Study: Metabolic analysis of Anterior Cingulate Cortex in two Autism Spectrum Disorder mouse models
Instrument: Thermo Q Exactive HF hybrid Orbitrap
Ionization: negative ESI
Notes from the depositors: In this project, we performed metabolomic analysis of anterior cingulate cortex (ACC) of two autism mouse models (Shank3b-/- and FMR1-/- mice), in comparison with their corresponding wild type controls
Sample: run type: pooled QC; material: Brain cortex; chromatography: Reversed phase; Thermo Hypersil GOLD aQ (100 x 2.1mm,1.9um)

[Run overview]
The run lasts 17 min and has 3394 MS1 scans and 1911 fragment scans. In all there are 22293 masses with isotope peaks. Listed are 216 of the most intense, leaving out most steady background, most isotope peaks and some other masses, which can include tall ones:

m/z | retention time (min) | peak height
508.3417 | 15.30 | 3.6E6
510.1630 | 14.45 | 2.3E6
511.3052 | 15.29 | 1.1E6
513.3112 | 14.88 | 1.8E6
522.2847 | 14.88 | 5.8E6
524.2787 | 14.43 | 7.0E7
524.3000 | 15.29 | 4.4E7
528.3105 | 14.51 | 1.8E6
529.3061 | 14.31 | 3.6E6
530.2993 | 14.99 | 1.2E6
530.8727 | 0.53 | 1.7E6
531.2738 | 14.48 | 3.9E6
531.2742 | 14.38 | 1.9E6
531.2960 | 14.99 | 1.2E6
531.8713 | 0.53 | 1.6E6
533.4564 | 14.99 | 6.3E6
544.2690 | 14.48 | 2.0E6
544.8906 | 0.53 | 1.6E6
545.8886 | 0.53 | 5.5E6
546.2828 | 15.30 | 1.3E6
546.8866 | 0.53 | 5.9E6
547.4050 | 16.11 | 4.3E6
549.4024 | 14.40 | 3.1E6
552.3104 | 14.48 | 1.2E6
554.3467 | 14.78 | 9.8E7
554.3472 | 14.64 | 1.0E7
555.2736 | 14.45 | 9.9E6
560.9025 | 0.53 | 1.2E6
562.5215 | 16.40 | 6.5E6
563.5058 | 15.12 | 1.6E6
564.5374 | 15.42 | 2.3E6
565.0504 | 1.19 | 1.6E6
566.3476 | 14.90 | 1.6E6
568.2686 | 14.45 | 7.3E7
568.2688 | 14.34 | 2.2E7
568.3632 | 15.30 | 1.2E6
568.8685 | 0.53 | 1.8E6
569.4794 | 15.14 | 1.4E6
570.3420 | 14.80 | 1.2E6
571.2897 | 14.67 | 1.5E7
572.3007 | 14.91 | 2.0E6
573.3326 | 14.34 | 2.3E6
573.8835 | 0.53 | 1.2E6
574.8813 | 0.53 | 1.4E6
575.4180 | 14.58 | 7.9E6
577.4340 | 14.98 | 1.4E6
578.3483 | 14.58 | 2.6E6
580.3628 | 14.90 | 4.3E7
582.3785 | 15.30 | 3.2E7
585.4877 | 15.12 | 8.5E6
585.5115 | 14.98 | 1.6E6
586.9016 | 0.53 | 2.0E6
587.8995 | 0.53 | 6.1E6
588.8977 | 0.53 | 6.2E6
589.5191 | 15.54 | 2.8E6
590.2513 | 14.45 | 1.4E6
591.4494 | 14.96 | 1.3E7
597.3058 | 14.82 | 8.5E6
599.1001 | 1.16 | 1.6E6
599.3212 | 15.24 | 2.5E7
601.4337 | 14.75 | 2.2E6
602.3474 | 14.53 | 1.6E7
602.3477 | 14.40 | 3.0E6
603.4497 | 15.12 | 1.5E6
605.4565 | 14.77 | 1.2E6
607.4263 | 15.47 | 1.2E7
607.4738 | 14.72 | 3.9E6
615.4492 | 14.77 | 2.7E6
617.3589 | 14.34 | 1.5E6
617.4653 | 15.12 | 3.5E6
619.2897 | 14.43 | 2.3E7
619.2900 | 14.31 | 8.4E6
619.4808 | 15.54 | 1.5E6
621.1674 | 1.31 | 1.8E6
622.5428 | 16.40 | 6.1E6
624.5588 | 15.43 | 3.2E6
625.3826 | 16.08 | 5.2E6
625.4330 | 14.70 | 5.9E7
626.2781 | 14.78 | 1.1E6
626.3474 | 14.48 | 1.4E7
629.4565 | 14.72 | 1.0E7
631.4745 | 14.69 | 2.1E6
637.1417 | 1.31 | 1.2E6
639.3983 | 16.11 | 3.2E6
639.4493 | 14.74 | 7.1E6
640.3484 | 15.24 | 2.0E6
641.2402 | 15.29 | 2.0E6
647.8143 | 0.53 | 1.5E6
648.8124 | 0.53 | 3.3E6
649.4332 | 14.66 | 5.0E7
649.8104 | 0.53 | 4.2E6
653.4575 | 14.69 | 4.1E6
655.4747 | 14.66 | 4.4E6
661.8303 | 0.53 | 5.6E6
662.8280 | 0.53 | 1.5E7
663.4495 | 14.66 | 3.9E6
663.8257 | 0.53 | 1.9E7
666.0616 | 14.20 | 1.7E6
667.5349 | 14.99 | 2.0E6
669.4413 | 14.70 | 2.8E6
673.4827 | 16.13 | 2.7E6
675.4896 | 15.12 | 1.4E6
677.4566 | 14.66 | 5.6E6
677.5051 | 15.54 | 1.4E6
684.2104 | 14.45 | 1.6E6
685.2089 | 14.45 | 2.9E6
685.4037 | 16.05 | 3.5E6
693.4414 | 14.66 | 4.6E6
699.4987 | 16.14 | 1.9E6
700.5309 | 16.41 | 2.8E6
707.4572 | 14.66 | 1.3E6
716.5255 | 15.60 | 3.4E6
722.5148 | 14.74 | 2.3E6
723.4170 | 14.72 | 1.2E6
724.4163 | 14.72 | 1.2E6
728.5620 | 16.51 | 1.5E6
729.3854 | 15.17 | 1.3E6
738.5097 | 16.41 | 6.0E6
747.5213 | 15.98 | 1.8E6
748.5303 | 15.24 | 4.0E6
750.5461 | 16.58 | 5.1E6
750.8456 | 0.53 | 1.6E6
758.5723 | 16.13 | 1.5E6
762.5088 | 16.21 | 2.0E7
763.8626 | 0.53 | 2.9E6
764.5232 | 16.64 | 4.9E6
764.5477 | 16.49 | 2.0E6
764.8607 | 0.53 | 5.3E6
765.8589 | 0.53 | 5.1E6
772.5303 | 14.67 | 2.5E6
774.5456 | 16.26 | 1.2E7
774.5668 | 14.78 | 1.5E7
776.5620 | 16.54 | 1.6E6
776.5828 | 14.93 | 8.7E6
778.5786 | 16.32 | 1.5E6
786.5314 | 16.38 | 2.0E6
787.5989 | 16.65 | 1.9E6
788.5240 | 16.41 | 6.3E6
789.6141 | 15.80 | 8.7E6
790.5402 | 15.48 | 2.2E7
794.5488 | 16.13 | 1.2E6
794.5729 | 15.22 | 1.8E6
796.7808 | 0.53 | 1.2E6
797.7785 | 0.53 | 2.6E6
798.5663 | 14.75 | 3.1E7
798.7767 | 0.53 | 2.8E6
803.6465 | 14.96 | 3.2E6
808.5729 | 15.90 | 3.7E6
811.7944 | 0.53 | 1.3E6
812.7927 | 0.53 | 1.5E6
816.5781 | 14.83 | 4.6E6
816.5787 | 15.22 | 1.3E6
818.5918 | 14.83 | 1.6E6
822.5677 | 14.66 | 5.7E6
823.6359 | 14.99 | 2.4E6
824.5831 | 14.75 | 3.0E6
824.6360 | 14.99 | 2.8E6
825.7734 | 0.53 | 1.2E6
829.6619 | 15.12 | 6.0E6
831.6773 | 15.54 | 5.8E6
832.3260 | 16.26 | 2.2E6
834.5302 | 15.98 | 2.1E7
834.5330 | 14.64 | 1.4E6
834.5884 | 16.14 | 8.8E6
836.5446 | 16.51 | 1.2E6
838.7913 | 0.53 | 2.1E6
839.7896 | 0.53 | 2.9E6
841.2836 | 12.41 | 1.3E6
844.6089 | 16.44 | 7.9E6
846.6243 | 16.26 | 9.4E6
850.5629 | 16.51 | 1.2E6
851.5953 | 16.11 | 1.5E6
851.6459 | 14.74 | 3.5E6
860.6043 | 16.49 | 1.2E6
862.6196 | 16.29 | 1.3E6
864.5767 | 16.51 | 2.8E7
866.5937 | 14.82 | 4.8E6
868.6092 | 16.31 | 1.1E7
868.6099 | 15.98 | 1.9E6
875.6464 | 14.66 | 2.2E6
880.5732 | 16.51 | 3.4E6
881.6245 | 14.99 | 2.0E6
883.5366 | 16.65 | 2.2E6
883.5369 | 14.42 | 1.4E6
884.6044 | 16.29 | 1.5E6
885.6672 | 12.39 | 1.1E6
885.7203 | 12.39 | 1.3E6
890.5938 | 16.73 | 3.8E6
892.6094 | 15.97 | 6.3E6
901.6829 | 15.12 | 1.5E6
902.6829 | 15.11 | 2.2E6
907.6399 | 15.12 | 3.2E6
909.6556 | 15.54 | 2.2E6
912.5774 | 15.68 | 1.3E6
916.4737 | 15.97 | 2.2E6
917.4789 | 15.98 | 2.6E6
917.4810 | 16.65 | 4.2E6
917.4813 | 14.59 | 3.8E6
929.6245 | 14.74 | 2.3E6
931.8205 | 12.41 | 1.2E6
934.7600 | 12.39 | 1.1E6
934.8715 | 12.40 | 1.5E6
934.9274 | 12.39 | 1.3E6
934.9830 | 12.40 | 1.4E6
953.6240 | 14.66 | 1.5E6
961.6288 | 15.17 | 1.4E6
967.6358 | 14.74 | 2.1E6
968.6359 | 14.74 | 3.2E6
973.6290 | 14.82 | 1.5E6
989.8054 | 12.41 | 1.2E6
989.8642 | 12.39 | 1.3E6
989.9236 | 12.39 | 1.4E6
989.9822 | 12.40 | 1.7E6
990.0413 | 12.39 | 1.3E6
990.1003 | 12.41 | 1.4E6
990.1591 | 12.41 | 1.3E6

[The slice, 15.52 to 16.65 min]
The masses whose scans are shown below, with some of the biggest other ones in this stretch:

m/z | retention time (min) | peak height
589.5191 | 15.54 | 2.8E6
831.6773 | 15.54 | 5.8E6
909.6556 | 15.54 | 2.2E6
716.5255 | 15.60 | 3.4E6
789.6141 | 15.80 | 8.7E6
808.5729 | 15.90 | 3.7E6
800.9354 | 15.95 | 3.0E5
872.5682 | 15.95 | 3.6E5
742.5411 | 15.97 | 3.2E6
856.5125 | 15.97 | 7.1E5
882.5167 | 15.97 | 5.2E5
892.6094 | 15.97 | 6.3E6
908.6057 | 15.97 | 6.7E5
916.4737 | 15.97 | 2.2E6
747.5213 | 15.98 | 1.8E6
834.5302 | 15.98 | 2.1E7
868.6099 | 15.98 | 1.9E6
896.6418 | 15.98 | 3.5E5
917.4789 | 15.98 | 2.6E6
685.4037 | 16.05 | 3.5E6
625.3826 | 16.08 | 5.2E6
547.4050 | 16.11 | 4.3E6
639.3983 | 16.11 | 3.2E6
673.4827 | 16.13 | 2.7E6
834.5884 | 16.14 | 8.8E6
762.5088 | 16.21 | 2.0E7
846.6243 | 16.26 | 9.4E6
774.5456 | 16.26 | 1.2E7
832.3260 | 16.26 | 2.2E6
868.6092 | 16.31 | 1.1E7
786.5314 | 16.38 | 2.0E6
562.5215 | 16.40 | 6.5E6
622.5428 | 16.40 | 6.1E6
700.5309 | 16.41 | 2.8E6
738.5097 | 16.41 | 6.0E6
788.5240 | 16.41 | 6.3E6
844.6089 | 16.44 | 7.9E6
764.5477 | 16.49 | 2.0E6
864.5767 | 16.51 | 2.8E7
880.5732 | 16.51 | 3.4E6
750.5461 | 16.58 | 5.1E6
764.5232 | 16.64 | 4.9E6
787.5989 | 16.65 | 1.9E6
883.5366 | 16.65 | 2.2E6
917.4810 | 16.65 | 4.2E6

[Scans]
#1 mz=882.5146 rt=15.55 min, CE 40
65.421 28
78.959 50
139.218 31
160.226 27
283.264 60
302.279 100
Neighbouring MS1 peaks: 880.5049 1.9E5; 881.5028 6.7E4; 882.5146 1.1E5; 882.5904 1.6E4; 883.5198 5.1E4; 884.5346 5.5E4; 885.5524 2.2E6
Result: Ion formula probably C46H77NO13P-. This scan alone may not settle the call. Some main peaks are unassigned, so the spectrum may be mixed.

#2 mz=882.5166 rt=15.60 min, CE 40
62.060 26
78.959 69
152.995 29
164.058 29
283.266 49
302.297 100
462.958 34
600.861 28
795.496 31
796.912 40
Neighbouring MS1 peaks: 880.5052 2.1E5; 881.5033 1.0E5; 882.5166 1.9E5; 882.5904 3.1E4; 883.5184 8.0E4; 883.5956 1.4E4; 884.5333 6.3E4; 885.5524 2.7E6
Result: Ion formula probably C46H77NO13P-. This scan alone may not settle the call.

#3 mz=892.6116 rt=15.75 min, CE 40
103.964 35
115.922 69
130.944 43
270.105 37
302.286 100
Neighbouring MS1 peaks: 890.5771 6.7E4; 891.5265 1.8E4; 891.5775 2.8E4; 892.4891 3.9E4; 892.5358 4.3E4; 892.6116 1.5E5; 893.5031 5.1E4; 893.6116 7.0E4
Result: Ion formula probably C50H87NO10P-. This scan alone may not settle the call. Some main peaks are unassigned, so the spectrum may be mixed.

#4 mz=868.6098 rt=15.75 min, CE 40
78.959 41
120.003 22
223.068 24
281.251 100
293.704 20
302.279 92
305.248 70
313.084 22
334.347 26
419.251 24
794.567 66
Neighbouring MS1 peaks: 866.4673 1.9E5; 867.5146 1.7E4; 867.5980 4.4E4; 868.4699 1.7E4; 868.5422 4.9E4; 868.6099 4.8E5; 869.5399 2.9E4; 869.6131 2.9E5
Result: Composition C48H87NO10P-; not identified further. This scan alone may not settle the call.

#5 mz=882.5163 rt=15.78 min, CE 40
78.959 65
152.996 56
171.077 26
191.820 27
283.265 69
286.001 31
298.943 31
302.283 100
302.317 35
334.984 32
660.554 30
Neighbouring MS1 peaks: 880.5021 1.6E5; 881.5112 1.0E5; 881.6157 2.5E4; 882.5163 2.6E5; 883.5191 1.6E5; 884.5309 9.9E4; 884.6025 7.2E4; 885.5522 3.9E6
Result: Ion formula probably C46H77NO13P-.
Annotated peaks: 283.265 C18H35O2-; 152.996 C3H6O5P-; 78.959 O3P-

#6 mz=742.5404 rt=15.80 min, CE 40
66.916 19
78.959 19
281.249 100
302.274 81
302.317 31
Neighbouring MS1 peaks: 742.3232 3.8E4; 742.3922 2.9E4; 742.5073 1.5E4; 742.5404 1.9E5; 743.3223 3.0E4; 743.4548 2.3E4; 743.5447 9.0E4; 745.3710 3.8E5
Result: Ion formula probably C41H77NO8P-. This scan alone may not settle the call.

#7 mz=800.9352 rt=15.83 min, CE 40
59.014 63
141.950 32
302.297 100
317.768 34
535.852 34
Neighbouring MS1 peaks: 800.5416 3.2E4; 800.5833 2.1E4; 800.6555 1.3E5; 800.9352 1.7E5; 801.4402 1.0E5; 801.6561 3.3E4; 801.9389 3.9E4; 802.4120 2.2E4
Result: Reads as multiply charged ion. Another ion of the same compound would help confirm this. The spectrum may be mixed.

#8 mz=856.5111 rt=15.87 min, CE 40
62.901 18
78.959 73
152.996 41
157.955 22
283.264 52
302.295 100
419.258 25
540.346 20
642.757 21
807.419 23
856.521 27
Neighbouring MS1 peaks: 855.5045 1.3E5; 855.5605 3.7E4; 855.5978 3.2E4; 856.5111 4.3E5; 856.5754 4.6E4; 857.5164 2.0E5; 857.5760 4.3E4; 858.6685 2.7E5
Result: Composition C46H76NNaO10P-; not identified further. Another ion of the same compound would help confirm this.
Annotated peaks: 856.521 precursor; 283.264 C18H35O2-; 78.959 O3P-

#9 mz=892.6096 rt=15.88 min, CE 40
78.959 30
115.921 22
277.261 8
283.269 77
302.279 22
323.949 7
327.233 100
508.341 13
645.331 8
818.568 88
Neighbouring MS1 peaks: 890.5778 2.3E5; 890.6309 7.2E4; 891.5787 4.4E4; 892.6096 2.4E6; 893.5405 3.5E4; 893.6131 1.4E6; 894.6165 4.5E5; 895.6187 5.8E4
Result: Ion formula probably C50H87NO10P-. This scan alone may not settle the call.

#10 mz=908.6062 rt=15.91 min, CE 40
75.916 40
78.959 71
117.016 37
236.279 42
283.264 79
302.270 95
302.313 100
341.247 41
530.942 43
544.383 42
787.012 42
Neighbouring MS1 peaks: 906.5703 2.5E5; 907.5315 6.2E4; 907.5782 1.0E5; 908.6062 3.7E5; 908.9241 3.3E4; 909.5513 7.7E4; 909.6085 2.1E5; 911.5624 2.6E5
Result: Composition C50H87NO11P-; not identified further. This scan alone may not settle the call.

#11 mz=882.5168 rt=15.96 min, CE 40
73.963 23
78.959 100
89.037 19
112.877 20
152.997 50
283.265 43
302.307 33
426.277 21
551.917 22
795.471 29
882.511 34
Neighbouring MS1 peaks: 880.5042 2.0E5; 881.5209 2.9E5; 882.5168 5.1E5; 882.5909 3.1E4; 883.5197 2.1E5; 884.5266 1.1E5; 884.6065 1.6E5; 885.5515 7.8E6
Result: Ion formula probably C46H77NO13P-. This scan alone may not settle the call.
Annotated peaks: 882.511 precursor; 302.307 C18H40NO2-; 283.265 C18H35O2-; 152.997 C3H6O5P-; 78.959 O3P-

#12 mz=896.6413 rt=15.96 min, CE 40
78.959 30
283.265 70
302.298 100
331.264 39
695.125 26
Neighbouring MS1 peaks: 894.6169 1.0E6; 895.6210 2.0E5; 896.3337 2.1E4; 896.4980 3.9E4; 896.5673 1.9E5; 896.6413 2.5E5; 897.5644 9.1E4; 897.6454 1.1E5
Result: Ion formula probably C50H91NO10P-. The spectrum may be mixed.
Annotated peaks: 331.264 C22H35O2-; 283.265 C18H35O2-; 78.959 O3P-

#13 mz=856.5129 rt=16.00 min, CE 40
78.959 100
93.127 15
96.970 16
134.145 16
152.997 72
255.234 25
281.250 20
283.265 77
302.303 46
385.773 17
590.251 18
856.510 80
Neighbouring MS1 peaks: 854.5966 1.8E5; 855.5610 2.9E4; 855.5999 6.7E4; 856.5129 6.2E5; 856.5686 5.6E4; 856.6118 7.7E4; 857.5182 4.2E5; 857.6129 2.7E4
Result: A weak lead: PS 40:6, C46H78NO10P, [M+Na-2H]-. Another ion of the same compound would help confirm this.
Annotated peaks: 856.510 precursor; 590.251 C28H42NNaO9P-; 283.265 C18H35O2-; 281.250 C18H33O2-; 255.234 C16H31O2-; 96.970 H2O4P-; 78.959 O3P-

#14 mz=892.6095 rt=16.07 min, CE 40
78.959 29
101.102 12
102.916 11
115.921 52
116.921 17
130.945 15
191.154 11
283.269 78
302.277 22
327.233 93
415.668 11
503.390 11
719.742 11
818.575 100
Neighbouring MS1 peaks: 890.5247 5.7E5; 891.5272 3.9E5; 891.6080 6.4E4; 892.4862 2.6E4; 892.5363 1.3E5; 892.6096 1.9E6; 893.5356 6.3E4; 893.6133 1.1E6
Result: Ion C50H87NO10P-, likely [M+CH3COO]- of C48H84NO8P; structure open.
Annotated peaks: 818.575 C47H81NO8P- (C3H6O2 lost); 327.233 C22H31O2-; 78.959 O3P-

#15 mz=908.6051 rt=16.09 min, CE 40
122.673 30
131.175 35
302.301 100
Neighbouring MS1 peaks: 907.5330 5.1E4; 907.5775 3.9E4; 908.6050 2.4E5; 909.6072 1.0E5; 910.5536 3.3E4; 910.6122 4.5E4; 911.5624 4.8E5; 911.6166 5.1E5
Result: Composition C50H87NO11P-; not identified further. This scan alone may not settle the call.

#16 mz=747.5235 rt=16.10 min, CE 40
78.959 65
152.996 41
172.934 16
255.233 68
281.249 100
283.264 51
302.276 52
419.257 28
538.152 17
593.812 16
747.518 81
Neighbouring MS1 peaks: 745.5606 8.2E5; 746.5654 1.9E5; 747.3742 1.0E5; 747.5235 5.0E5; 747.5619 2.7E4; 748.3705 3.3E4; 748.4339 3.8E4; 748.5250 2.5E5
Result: Ion formula probably C40H76O10P-. Likely class: Glycerophospholipids.
Annotated peaks: 747.518 precursor; 419.257 C21H40O6P-; 281.249 C18H33O2-; 255.233 C16H31O2-; 152.996 C3H6O5P-; 78.959 O3P-

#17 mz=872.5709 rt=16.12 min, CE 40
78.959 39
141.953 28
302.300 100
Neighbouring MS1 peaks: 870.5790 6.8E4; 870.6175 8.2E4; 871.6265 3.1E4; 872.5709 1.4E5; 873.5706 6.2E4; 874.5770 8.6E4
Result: Ion formula probably C46H83NO12P-. This scan alone may not settle the call.

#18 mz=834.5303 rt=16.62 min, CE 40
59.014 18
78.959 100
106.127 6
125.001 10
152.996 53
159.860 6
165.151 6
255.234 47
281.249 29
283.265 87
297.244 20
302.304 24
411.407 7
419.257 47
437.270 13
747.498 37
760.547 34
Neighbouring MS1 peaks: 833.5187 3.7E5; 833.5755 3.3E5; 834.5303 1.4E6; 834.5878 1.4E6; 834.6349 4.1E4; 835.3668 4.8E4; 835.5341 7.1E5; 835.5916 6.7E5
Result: This mass peaks at the same time as that of scan 13, and the two masses fit one molecule, C46H78NO10P, as [M+Na-2H]- there and [M-H]- here. The ion is then C46H77NO10P-.
Annotated peaks: 747.498 C43H72O8P- (C3H5NO2 lost); 419.257 C21H40O6P-; 297.244 C18H33O3-; 283.265 C18H35O2-; 281.249 C18H33O2-; 255.234 C16H31O2-; 152.996 C3H6O5P-; 125.001 C2H6O4P-; 78.959 O3P-; 59.014 C2H3O2-

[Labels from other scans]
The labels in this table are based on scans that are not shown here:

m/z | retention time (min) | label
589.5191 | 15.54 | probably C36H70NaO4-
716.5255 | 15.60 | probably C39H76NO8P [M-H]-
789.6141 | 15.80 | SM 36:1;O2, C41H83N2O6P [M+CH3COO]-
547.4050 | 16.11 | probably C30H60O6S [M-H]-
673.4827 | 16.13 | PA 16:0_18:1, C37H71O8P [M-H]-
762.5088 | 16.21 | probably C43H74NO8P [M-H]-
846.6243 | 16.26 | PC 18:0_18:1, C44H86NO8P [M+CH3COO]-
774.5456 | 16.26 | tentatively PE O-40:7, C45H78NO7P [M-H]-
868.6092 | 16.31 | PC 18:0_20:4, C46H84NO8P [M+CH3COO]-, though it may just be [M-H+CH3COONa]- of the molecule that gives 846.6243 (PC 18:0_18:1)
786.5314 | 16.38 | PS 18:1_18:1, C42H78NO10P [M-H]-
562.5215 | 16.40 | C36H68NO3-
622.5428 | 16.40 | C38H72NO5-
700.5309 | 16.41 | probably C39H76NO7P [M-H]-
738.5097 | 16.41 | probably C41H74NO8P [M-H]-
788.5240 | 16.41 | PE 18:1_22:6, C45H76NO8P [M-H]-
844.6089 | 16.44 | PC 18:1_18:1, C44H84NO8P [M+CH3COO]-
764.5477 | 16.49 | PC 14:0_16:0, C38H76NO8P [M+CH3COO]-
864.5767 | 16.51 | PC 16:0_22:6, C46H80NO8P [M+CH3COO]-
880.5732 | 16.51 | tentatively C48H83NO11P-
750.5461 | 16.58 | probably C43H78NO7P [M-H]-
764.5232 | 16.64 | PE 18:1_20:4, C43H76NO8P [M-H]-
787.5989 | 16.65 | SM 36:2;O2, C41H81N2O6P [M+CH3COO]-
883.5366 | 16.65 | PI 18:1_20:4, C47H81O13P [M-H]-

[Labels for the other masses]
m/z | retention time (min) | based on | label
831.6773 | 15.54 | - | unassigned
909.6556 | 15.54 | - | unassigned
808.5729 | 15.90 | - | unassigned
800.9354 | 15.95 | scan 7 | probably a multiply charged ion
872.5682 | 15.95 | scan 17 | tentatively C46H83NO12P-
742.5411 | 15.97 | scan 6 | tentatively C41H77NO8P-
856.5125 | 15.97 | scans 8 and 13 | tentatively PS 40:6, C46H78NO10P [M+Na-2H]-
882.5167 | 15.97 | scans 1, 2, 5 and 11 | tentatively C46H77NO13P- (the spectrum may be mixed)
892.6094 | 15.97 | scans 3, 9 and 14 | probably C48H84NO8P [M+CH3COO]-
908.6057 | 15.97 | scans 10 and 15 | probably C50H87NO11P-
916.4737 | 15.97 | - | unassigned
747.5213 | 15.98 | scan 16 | tentatively C40H76O10P-
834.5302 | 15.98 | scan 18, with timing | probably [M-H]- of the molecule that gives 856.5125 (tentatively PS 40:6)
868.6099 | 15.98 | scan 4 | probably C48H87NO10P-
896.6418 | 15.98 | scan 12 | tentatively C50H91NO10P- (the spectrum may be mixed)
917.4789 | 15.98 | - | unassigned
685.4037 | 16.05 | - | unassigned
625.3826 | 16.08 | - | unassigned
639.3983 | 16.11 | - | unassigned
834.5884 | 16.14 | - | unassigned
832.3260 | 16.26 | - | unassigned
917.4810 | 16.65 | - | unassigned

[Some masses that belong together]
- At 15.97 min, 2 masses probably come from one molecule, tentatively PS 40:6 (C46H78NO10P): 856.5125 [M+Na-2H]- and 834.5302 [M-H]-.